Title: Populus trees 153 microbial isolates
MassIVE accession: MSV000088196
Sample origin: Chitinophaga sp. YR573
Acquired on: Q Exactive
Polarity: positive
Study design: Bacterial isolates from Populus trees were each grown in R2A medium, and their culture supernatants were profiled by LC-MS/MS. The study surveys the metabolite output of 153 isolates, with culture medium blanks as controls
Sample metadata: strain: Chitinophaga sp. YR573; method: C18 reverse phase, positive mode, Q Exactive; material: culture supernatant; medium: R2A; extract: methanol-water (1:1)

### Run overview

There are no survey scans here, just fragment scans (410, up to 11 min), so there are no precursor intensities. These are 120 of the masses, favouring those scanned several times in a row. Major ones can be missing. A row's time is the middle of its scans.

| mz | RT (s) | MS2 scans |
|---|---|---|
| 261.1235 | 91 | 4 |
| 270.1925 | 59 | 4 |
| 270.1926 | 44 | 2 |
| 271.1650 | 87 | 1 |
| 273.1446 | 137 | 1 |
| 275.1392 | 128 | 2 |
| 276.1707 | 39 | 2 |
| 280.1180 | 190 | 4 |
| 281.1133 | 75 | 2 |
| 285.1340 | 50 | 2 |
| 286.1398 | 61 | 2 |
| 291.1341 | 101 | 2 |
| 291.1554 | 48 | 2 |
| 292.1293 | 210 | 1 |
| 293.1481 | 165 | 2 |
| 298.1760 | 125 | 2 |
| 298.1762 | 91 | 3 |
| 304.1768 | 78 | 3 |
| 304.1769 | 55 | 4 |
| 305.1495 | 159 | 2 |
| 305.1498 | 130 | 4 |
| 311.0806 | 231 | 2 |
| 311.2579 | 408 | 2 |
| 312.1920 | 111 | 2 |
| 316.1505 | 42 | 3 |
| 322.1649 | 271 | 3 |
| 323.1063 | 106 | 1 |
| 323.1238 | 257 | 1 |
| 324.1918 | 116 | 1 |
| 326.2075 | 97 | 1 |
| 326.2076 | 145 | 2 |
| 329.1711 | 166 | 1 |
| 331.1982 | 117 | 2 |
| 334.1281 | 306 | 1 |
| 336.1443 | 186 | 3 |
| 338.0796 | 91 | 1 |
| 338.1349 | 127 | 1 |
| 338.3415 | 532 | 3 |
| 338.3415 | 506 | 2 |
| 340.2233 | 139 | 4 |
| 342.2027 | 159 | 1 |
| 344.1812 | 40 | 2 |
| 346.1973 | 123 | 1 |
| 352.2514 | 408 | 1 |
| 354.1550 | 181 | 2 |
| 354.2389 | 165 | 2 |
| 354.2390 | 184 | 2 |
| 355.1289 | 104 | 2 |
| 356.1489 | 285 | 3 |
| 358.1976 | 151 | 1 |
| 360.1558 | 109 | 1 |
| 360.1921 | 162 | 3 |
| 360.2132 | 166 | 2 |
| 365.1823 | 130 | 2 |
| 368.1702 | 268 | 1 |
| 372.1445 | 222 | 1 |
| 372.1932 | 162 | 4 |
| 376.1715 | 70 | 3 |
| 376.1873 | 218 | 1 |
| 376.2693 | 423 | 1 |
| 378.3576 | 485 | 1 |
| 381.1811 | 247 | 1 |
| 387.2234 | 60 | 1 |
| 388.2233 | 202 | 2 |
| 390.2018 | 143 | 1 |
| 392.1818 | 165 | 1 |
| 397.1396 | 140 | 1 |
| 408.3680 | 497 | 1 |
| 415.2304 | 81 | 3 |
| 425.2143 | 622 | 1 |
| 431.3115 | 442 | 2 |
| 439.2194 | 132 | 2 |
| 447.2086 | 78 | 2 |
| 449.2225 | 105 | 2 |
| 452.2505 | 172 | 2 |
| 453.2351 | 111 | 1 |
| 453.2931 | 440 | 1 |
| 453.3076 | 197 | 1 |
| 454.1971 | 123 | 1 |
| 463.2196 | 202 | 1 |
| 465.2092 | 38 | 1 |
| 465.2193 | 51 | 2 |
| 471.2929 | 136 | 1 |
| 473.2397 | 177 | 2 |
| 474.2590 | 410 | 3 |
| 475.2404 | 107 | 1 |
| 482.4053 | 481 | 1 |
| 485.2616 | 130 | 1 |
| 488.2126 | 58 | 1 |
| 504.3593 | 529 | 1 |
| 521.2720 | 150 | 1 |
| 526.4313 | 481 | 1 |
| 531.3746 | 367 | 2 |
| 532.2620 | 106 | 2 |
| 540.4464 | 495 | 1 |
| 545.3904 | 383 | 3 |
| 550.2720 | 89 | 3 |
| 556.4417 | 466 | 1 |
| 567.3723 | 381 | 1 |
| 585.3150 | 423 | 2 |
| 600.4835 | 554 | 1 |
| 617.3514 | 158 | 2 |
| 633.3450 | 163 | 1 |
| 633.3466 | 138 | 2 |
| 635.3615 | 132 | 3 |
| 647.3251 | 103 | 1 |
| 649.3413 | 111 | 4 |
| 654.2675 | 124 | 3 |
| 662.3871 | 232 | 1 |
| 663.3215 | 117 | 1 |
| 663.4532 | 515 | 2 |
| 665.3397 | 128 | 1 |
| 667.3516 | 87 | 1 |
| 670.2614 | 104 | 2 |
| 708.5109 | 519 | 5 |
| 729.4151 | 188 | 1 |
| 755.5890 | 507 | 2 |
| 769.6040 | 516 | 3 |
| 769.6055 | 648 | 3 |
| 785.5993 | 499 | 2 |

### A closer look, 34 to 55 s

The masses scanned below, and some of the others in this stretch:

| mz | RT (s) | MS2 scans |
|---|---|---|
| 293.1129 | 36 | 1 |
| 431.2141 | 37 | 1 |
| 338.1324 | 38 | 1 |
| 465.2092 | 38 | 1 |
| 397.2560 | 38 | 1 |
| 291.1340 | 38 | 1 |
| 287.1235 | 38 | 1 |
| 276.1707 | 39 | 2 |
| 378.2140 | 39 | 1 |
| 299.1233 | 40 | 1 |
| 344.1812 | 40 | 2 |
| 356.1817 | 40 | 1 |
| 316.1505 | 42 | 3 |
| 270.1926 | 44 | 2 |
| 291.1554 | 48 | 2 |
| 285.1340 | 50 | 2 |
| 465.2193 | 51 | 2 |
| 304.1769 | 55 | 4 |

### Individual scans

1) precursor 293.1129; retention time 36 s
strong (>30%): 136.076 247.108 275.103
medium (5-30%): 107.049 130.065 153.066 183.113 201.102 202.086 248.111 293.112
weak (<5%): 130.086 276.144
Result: Ion C14H17N2O5+, likely [M+H]+ of C14H16N2O5; structure open. (p = 0.99). Class: Carboxylic acids and derivatives.
Peak assignments: 107.049 = C7H7O+ | 130.065 = C9H8N+ | 130.086 = C6H12NO2+ | 136.076 = C8H10NO+ | 153.066 = C7H9N2O2+ | 201.102 = C12H13N2O+ loss of C2H4O4 | 202.086 = C12H12NO2+ loss of C2H5NO3 | 247.108 = C13H15N2O3+ loss of CH2O2 | 275.103 = C14H15N2O4+ loss of H2O | 293.112 = C14H17N2O5+ precursor
Ranked candidates for C14H16N2O5 [M+H]+: O=C(O)CCC1NC(=O)C(Cc2ccc(O)cc2)NC1=O (in silico): 17% | other: 83%

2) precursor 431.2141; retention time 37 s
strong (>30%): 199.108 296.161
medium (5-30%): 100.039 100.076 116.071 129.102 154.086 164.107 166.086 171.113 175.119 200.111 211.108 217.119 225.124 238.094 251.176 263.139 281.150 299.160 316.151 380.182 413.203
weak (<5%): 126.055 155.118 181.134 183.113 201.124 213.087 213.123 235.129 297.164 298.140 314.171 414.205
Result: Best ion formula, uncertain: C18H31N4O8+. (p = 0.88).
Peak assignments: 100.039 = C4H6NO2+ | 100.076 = C5H10NO+ | 116.071 = C5H10NO2+ | 126.055 = C6H8NO2+ | 129.102 = C6H13N2O+ | 154.086 = C8H12NO2+ | 155.118 = C8H15N2O+ | 164.107 = C10H14NO+ | 166.086 = C9H12NO2+ | 171.113 = C8H15N2O2+ | 175.119 = C6H15N4O2+ | 181.134 = C10H17N2O+ | 183.113 = C9H15N2O2+ | 199.108 = C9H15N2O3+ | 201.124 = C9H17N2O3+ | 211.108 = C10H15N2O3+ | 213.087 = C9H13N2O4+ | 213.123 = C10H17N2O3+ | 217.119 = C9H17N2O4+ | 225.124 = C11H17N2O3+ | 235.129 = C9H19N2O5+ | 251.176 = C14H23N2O2+ | 263.139 = C14H19N2O3+ | 281.150 = C14H21N2O4+ | 296.161 = C14H22N3O4+ | 298.140 = C13H20N3O5+ | 299.160 = C14H23N2O5+ | 314.171 = C14H24N3O5+ | 316.151 = C13H22N3O6+ | 413.203 = C18H29N4O7+ loss of H2O

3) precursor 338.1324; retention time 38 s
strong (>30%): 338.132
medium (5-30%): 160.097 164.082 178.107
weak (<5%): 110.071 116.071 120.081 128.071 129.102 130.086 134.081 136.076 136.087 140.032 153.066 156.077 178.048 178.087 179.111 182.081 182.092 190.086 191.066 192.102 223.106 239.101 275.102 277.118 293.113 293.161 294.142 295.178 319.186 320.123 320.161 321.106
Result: Ion C13H21N3NaO6+, likely [M+Na]+ of C13H21N3O6; structure open. Another ion of the same compound would help confirm this. (p = 0.88).
Peak assignments: 110.071 = C5H8N3+ | 116.071 = C5H10NO2+ | 120.081 = C8H10N+ | 128.071 = C6H10NO2+ | 129.102 = C6H13N2O+ | 130.086 = C6H12NO2+ | 134.081 = C5H12NO3+ | 136.076 = C8H10NO+ | 136.087 = C7H10N3+ | 140.032 = C4H7NNaO3+ | 153.066 = C7H9N2O2+ | 156.077 = C6H10N3O2+ | 160.097 = C7H14NO3+ | 164.082 = C8H10N3O+ | 178.048 = C7H9NNaO3+ | 178.087 = C10H12NO2+ | 178.107 = C7H16NO4+ | 182.081 = C9H12NO3+ | 182.092 = C8H12N3O2+ | 190.086 = C11H12NO2+ | 191.066 = C6H11N2O5+ | 192.102 = C11H14NO2+ | 223.106 = C9H16N2NaO3+ | 239.101 = C9H16N2NaO4+ loss of C4H5NO2 | 294.142 = C12H21N3NaO4+ loss of CO2 | 320.123 = C13H19N3NaO5+ loss of H2O | 321.106 = C13H18N2NaO6+ loss of NH3 | 338.132 = C13H21N3NaO6+ precursor

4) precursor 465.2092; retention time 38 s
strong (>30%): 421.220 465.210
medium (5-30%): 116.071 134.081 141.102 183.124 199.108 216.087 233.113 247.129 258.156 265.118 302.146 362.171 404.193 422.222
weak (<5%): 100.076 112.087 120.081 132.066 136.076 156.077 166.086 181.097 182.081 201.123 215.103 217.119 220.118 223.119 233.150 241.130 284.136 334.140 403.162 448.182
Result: Ion C20H29N6O7+, likely [M+H]+ of C20H28N6O7; structure open. (p = 0.89).
Peak assignments: 100.076 = C5H10NO+ | 112.087 = C5H10N3+ | 116.071 = C5H10NO2+ | 120.081 = C8H10N+ | 132.066 = C5H10NO3+ | 134.081 = C5H12NO3+ | 136.076 = C8H10NO+ | 141.102 = C7H13N2O+ | 156.077 = C6H10N3O2+ | 166.086 = C9H12NO2+ | 181.097 = C9H13N2O2+ | 182.081 = C9H12NO3+ | 183.124 = C8H15N4O+ | 199.108 = C9H15N2O3+ | 201.123 = C9H17N2O3+ | 215.103 = C9H15N2O4+ | 216.087 = C9H14NO5+ | 217.119 = C9H17N2O4+ | 220.118 = C9H18NO5+ | 223.119 = C10H15N4O2+ | 233.113 = C9H17N2O5+ | 233.150 = C10H21N2O4+ | 241.130 = C10H17N4O3+ | 247.129 = C10H19N2O5+ | 258.156 = C10H20N5O3+ | 265.118 = C13H17N2O4+ | 284.136 = C11H18N5O4+ | 302.146 = C11H20N5O5+ | 334.140 = C16H20N3O5+ | 362.171 = C18H24N3O5+ | 403.162 = C19H23N4O6+ loss of CH6N2O | 404.193 = C19H26N5O5+ loss of CH3NO2 | 421.220 = C19H29N6O5+ loss of CO2 | 448.182 = C20H26N5O7+ loss of NH3 | 465.210 = C20H29N6O7+ precursor

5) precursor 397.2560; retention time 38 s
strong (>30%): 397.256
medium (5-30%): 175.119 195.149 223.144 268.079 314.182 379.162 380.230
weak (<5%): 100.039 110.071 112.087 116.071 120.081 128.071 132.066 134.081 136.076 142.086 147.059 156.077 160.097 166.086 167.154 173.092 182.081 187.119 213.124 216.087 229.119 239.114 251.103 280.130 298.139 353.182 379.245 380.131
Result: Best ion formula, uncertain: C18H33N6O4+. (p = 0.76).
Peak assignments: 100.039 = C4H6NO2+ | 110.071 = C5H8N3+ | 112.087 = C5H10N3+ | 116.071 = C5H10NO2+ | 120.081 = C8H10N+ | 128.071 = C6H10NO2+ | 132.066 = C5H10NO3+ | 134.081 = C5H12NO3+ | 136.076 = C8H10NO+ | 142.086 = C7H12NO2+ | 156.077 = C6H10N3O2+ | 160.097 = C7H14NO3+ | 166.086 = C9H12NO2+ | 167.154 = C10H19N2+ | 173.092 = C7H13N2O3+ | 175.119 = C6H15N4O2+ | 182.081 = C9H12NO3+ | 187.119 = C7H15N4O2+ | 195.149 = C11H19N2O+ | 213.124 = C10H17N2O3+ | 223.144 = C12H19N2O2+ | 229.119 = C10H17N2O4+ | 239.114 = C10H15N4O3+ | 251.103 = C12H15N2O4+ | 280.130 = C13H18N3O4+ | 298.139 = C11H18N6O4+• | 314.182 = C13H24N5O4+ loss of C5H9N | 379.245 = C18H31N6O3+ loss of H2O | 380.230 = C18H30N5O4+ loss of NH3 | 397.256 = C18H33N6O4+ precursor

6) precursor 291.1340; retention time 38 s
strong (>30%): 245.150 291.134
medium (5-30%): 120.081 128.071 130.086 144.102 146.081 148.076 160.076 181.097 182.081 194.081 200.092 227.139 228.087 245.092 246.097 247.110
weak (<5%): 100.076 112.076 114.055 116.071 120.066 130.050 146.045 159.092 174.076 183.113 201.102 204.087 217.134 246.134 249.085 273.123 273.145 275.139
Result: Ion C15H19N2O4+, likely [M+H]+ of C15H18N2O4; structure open. (p = 0.82).
Peak assignments: 100.076 = C5H10NO+ | 112.076 = C6H10NO+ | 114.055 = C5H8NO2+ | 116.071 = C5H10NO2+ | 120.066 = C4H10NO3+ | 120.081 = C8H10N+ | 128.071 = C6H10NO2+ | 130.050 = C5H8NO3+ | 130.086 = C6H12NO2+ | 144.102 = C7H14NO2+ | 146.045 = C5H8NO4+ | 146.081 = C6H12NO3+ | 148.076 = C9H10NO+ | 159.092 = C10H11N2+ | 160.076 = C10H10NO+ | 174.076 = C7H12NO4+ | 181.097 = C9H13N2O2+ | 182.081 = C9H12NO3+ | 183.113 = C9H15N2O2+ | 194.081 = C10H12NO3+ loss of C5H7NO | 200.092 = C9H14NO4+ loss of C6H5N | 201.102 = C12H13N2O+ loss of C3H6O3 | 217.134 = C13H17N2O+ loss of C2H2O3 | 245.092 = C13H13N2O3+ loss of C2H6O | 273.123 = C15H17N2O3+ loss of H2O | 291.134 = C15H19N2O4+ precursor

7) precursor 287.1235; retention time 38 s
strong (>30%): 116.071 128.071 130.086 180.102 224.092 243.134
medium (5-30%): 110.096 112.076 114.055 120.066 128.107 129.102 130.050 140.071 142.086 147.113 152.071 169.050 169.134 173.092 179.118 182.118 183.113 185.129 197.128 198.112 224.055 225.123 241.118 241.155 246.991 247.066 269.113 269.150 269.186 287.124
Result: Composition C12H19N2O6+; not identified further. (p = 0.99). Class: Carboxylic acids and derivatives.
Peak assignments: 110.096 = C7H12N+ | 112.076 = C6H10NO+ | 114.055 = C5H8NO2+ | 116.071 = C5H10NO2+ | 120.066 = C4H10NO3+ | 128.071 = C6H10NO2+ | 128.107 = C7H14NO+ | 129.102 = C6H13N2O+ | 130.050 = C5H8NO3+ | 130.086 = C6H12NO2+ | 140.071 = C7H10NO2+ | 142.086 = C7H12NO2+ | 147.113 = C6H15N2O2+ | 152.071 = C8H10NO2+ | 169.050 = C8H9O4+ | 169.134 = C9H17N2O+ | 173.092 = C7H13N2O3+ | 179.118 = C10H15N2O+ | 180.102 = C10H14NO2+ | 182.118 = C10H16NO2+ | 183.113 = C9H15N2O2+ | 185.129 = C9H17N2O2+ | 197.128 = C10H17N2O2+ loss of C2H2O4 | 198.112 = C10H16NO3+ loss of C2H3NO3 | 224.055 = C10H10NO5+ | 224.092 = C11H14NO4+ loss of CH5NO2 | 225.123 = C11H17N2O3+ loss of CH2O3 | 241.118 = C11H17N2O4+ loss of CH2O2 | 243.134 = C11H19N2O4+ loss of CO2 | 269.113 = C12H17N2O5+ loss of H2O | 287.124 = C12H19N2O6+ precursor

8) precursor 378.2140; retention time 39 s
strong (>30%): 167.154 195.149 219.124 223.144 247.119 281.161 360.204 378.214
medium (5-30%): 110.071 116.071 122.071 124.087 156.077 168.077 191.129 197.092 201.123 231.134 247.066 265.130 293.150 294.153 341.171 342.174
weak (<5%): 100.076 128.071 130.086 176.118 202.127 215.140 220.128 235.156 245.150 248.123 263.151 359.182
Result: Best ion formula, uncertain: C18H28N5O4+. (p = 0.89).
Peak assignments: 100.076 = C5H10NO+ | 110.071 = C5H8N3+ | 116.071 = C5H10NO2+ | 122.071 = C6H8N3+ | 124.087 = C6H10N3+ | 128.071 = C6H10NO2+ | 130.086 = C6H12NO2+ | 156.077 = C6H10N3O2+ | 167.154 = C10H19N2+ | 168.077 = C7H10N3O2+ | 176.118 = C10H14N3+ | 191.129 = C10H15N4+ | 195.149 = C11H19N2O+ | 197.092 = C9H13N2O3+ | 201.123 = C9H17N2O3+ | 215.140 = C10H19N2O3+ | 219.124 = C11H15N4O+ | 223.144 = C12H19N2O2+ | 231.134 = C10H19N2O4+ | 235.156 = C12H19N4O+ | 245.150 = C11H21N2O4+ | 247.119 = C12H15N4O2+ | 263.151 = C13H19N4O2+ | 265.130 = C12H17N4O3+ | 281.161 = C13H21N4O3+ loss of C5H7NO | 293.150 = C15H21N2O4+ loss of C3H7N3 | 360.204 = C18H26N5O3+ loss of H2O | 378.214 = C18H28N5O4+ precursor

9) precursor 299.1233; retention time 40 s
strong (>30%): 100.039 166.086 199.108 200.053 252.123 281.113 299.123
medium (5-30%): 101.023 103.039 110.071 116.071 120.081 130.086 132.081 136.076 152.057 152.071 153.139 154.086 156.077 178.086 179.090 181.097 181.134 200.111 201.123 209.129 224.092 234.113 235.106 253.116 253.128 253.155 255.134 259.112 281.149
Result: Best ion formula, uncertain: C13H19N2O6+. (p = 0.53).
Peak assignments: 100.039 = C4H6NO2+ | 101.023 = C4H5O3+ | 103.039 = C4H7O3+ | 116.071 = C5H10NO2+ | 120.081 = C8H10N+ | 130.086 = C6H12NO2+ | 132.081 = C9H10N+ | 136.076 = C8H10NO+ | 152.071 = C8H10NO2+ | 153.139 = C9H17N2+ | 154.086 = C8H12NO2+ | 166.086 = C9H12NO2+ | 178.086 = C10H12NO2+ | 181.097 = C9H13N2O2+ | 181.134 = C10H17N2O+ | 199.108 = C9H15N2O3+ | 201.123 = C9H17N2O3+ loss of C4H2O3 | 209.129 = C11H17N2O2+ loss of C2H2O4 | 224.092 = C11H14NO4+ loss of C2H5NO2 | 255.134 = C12H19N2O4+ loss of CO2 | 281.113 = C13H17N2O5+ loss of H2O | 299.123 = C13H19N2O6+ precursor

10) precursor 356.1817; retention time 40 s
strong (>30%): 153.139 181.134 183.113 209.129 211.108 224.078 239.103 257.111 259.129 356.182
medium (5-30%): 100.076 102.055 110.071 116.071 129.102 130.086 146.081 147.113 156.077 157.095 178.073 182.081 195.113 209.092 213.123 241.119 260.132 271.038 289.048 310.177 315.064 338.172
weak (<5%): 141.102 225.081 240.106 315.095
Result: Ion C16H26N3O6+, likely [M+H]+ of C16H25N3O6; structure open. (p = 0.98).
Peak assignments: 100.076 = C5H10NO+ | 102.055 = C4H8NO2+ | 110.071 = C5H8N3+ | 116.071 = C5H10NO2+ | 129.102 = C6H13N2O+ | 130.086 = C6H12NO2+ | 141.102 = C7H13N2O+ | 146.081 = C6H12NO3+ | 147.113 = C6H15N2O2+ | 153.139 = C9H17N2+ | 156.077 = C6H10N3O2+ | 181.134 = C10H17N2O+ | 182.081 = C9H12NO3+ | 183.113 = C9H15N2O2+ | 195.113 = C10H15N2O2+ | 209.092 = C10H13N2O3+ | 209.129 = C11H17N2O2+ | 211.108 = C10H15N2O3+ | 213.123 = C10H17N2O3+ | 239.103 = C11H15N2O4+ | 241.119 = C11H17N2O4+ | 259.129 = C11H19N2O5+ loss of C5H7NO | 310.177 = C15H24N3O4+ loss of CH2O2 | 338.172 = C16H24N3O5+ loss of H2O | 356.182 = C16H26N3O6+ precursor

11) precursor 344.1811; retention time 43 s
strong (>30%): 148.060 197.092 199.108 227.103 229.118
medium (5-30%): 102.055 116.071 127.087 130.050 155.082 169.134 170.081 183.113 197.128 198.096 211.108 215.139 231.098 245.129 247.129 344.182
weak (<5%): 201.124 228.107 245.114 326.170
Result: Ion C15H26N3O6+, likely [M+H]+ of C15H25N3O6; structure open. (p = 0.95). Class: Carboxylic acids and derivatives.
Peak assignments: 102.055 = C4H8NO2+ | 116.071 = C5H10NO2+ | 127.087 = C6H11N2O+ | 130.050 = C5H8NO3+ | 148.060 = C5H10NO4+ | 155.082 = C7H11N2O2+ | 169.134 = C9H17N2O+ | 170.081 = C8H12NO3+ | 183.113 = C9H15N2O2+ | 197.092 = C9H13N2O3+ | 197.128 = C10H17N2O2+ | 199.108 = C9H15N2O3+ | 201.124 = C9H17N2O3+ | 211.108 = C10H15N2O3+ | 215.139 = C10H19N2O3+ | 227.103 = C10H15N2O4+ | 229.118 = C10H17N2O4+ | 231.098 = C9H15N2O5+ | 245.114 = C10H17N2O5+ loss of C5H9NO | 245.129 = C14H17N2O2+ | 247.129 = C10H19N2O5+ loss of C5H7NO | 326.170 = C15H24N3O5+ loss of H2O | 344.182 = C15H26N3O6+ precursor
Ranked candidates for C15H25N3O6 [M+H]+: Pro-Glu-Val, CC(C)C(NC(=O)C(CCC(=O)O)NC(=O)C1CCCN1)C(=O)O: 29% | other: 71%

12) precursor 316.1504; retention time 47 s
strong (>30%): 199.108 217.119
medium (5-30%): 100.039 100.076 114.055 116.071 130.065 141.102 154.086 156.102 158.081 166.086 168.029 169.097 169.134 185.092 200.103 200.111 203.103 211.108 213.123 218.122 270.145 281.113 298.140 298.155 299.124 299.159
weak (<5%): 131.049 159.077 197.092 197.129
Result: Comes out with scan 3, and together they fit one molecule, C13H21N3O6, as [M+Na]+ there and [M+H]+ here. So this ion is probably C13H22N3O6+.
Peak assignments: 100.039 = C4H6NO2+ | 100.076 = C5H10NO+ | 114.055 = C5H8NO2+ | 116.071 = C5H10NO2+ | 130.065 = C9H8N+ | 131.049 = C9H7O+ | 141.102 = C7H13N2O+ | 154.086 = C8H12NO2+ | 156.102 = C8H14NO2+ | 158.081 = C7H12NO3+ | 159.077 = C6H11N2O3+ | 166.086 = C9H12NO2+ | 168.029 = C7H6NO4+ | 169.097 = C8H13N2O2+ | 169.134 = C9H17N2O+ | 185.092 = C8H13N2O3+ | 197.092 = C9H13N2O3+ | 197.129 = C10H17N2O2+ | 199.108 = C9H15N2O3+ | 200.103 = C8H14N3O3+ | 203.103 = C8H15N2O4+ | 211.108 = C10H15N2O3+ | 213.123 = C10H17N2O3+ | 217.119 = C9H17N2O4+ loss of C4H5NO2 | 270.145 = C12H20N3O4+ loss of CH2O2 | 281.113 = C13H17N2O5+ loss of H2O + NH3 | 298.140 = C13H20N3O5+ loss of H2O | 299.124 = C13H19N2O6+ loss of NH3

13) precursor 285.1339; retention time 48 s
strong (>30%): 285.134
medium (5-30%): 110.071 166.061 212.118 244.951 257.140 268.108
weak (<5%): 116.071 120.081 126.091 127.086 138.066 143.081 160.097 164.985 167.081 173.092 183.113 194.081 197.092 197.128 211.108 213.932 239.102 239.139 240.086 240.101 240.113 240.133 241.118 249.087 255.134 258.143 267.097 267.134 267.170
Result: Tentatively CYCLO(-HIS-PHE), O=C1NC(Cc2cnc[nH]2)C(=O)NC1Cc1ccccc1 or a related isomer (C15H16N4O2, [M+H]+). (p = 0.61). Class: Carboxylic acids and derivatives.
Peak assignments: 110.071 = C5H8N3+ | 116.071 = C5H10NO2+ | 120.081 = C8H10N+ | 126.091 = C7H12NO+ | 127.086 = C6H11N2O+ | 138.066 = C6H8N3O+ | 143.081 = C6H11N2O2+ | 166.061 = C7H8N3O2+ | 167.081 = C8H11N2O2+ | 212.118 = C13H14N3+ loss of C2H3NO2 | 240.113 = C14H14N3O+ loss of CH3NO | 257.140 = C14H17N4O+ loss of CO | 268.108 = C15H14N3O2+ loss of NH3 | 285.134 = C15H17N4O2+ precursor

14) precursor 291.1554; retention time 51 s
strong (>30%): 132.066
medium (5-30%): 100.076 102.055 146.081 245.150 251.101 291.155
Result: Ion C12H23N2O6+, likely [M+H]+ of C12H22N2O6; structure open. (p = 0.98). Class: Carboxylic acids and derivatives.
Peak assignments: 100.076 = C5H10NO+ | 102.055 = C4H8NO2+ | 132.066 = C5H10NO3+ | 146.081 = C6H12NO3+ | 245.150 = C11H21N2O4+ loss of CH2O2 | 291.155 = C12H23N2O6+ precursor

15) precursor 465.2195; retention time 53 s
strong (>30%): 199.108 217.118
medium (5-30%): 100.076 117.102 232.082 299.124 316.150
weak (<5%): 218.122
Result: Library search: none. Formula candidates: C18H33N4O10+ 0.57. The first would be C18H32N4O10 as [M+H]+. If C18H33N4O10+: assigned ions: 316.150 C13H22N3O6+, 299.124 C13H19N2O6+, 232.082 C9H14NO6+, 217.118 C9H17N2O4+, 199.108 C9H15N2O3+, 117.102 C5H13N2O+, 100.076 C5H10NO+.

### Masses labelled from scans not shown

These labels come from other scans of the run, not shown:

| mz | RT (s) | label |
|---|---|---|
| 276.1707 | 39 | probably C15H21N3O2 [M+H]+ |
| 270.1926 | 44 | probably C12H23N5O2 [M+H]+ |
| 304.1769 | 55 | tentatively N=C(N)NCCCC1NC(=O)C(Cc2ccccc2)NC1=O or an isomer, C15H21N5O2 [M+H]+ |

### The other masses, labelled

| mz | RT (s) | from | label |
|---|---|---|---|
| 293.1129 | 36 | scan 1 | probably C14H16N2O5 [M+H]+ |
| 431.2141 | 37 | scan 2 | tentatively C18H31N4O8+ |
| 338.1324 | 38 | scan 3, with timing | probably [M+Na]+ of the molecule that gives 316.1505 (C13H21N3O6) |
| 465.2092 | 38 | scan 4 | probably C20H28N6O7 [M+H]+ |
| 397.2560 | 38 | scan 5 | tentatively C18H33N6O4+ |
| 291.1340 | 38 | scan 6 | probably C15H18N2O4 [M+H]+ |
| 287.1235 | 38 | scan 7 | C12H19N2O6+ |
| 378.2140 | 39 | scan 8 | tentatively C18H28N5O4+ |
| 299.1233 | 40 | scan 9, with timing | probably [M+H-NH3]+ of the molecule that gives 316.1505 (C13H21N3O6) |
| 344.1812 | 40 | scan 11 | probably C15H25N3O6 [M+H]+ |
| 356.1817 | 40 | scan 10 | probably C16H25N3O6 [M+H]+ |
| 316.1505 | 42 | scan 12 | probably C13H21N3O6 [M+H]+ |
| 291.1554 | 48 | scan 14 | probably C12H22N2O6 [M+H]+ |
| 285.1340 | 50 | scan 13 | tentatively CYCLO(-HIS-PHE) or an isomer, C15H16N4O2 [M+H]+ |
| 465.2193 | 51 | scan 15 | not assigned |

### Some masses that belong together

- At 42 s, 3 masses probably come from one molecule, C13H21N3O6: 316.1505 [M+H]+, 338.1324 [M+Na]+ and 299.1233 [M+H-NH3]+.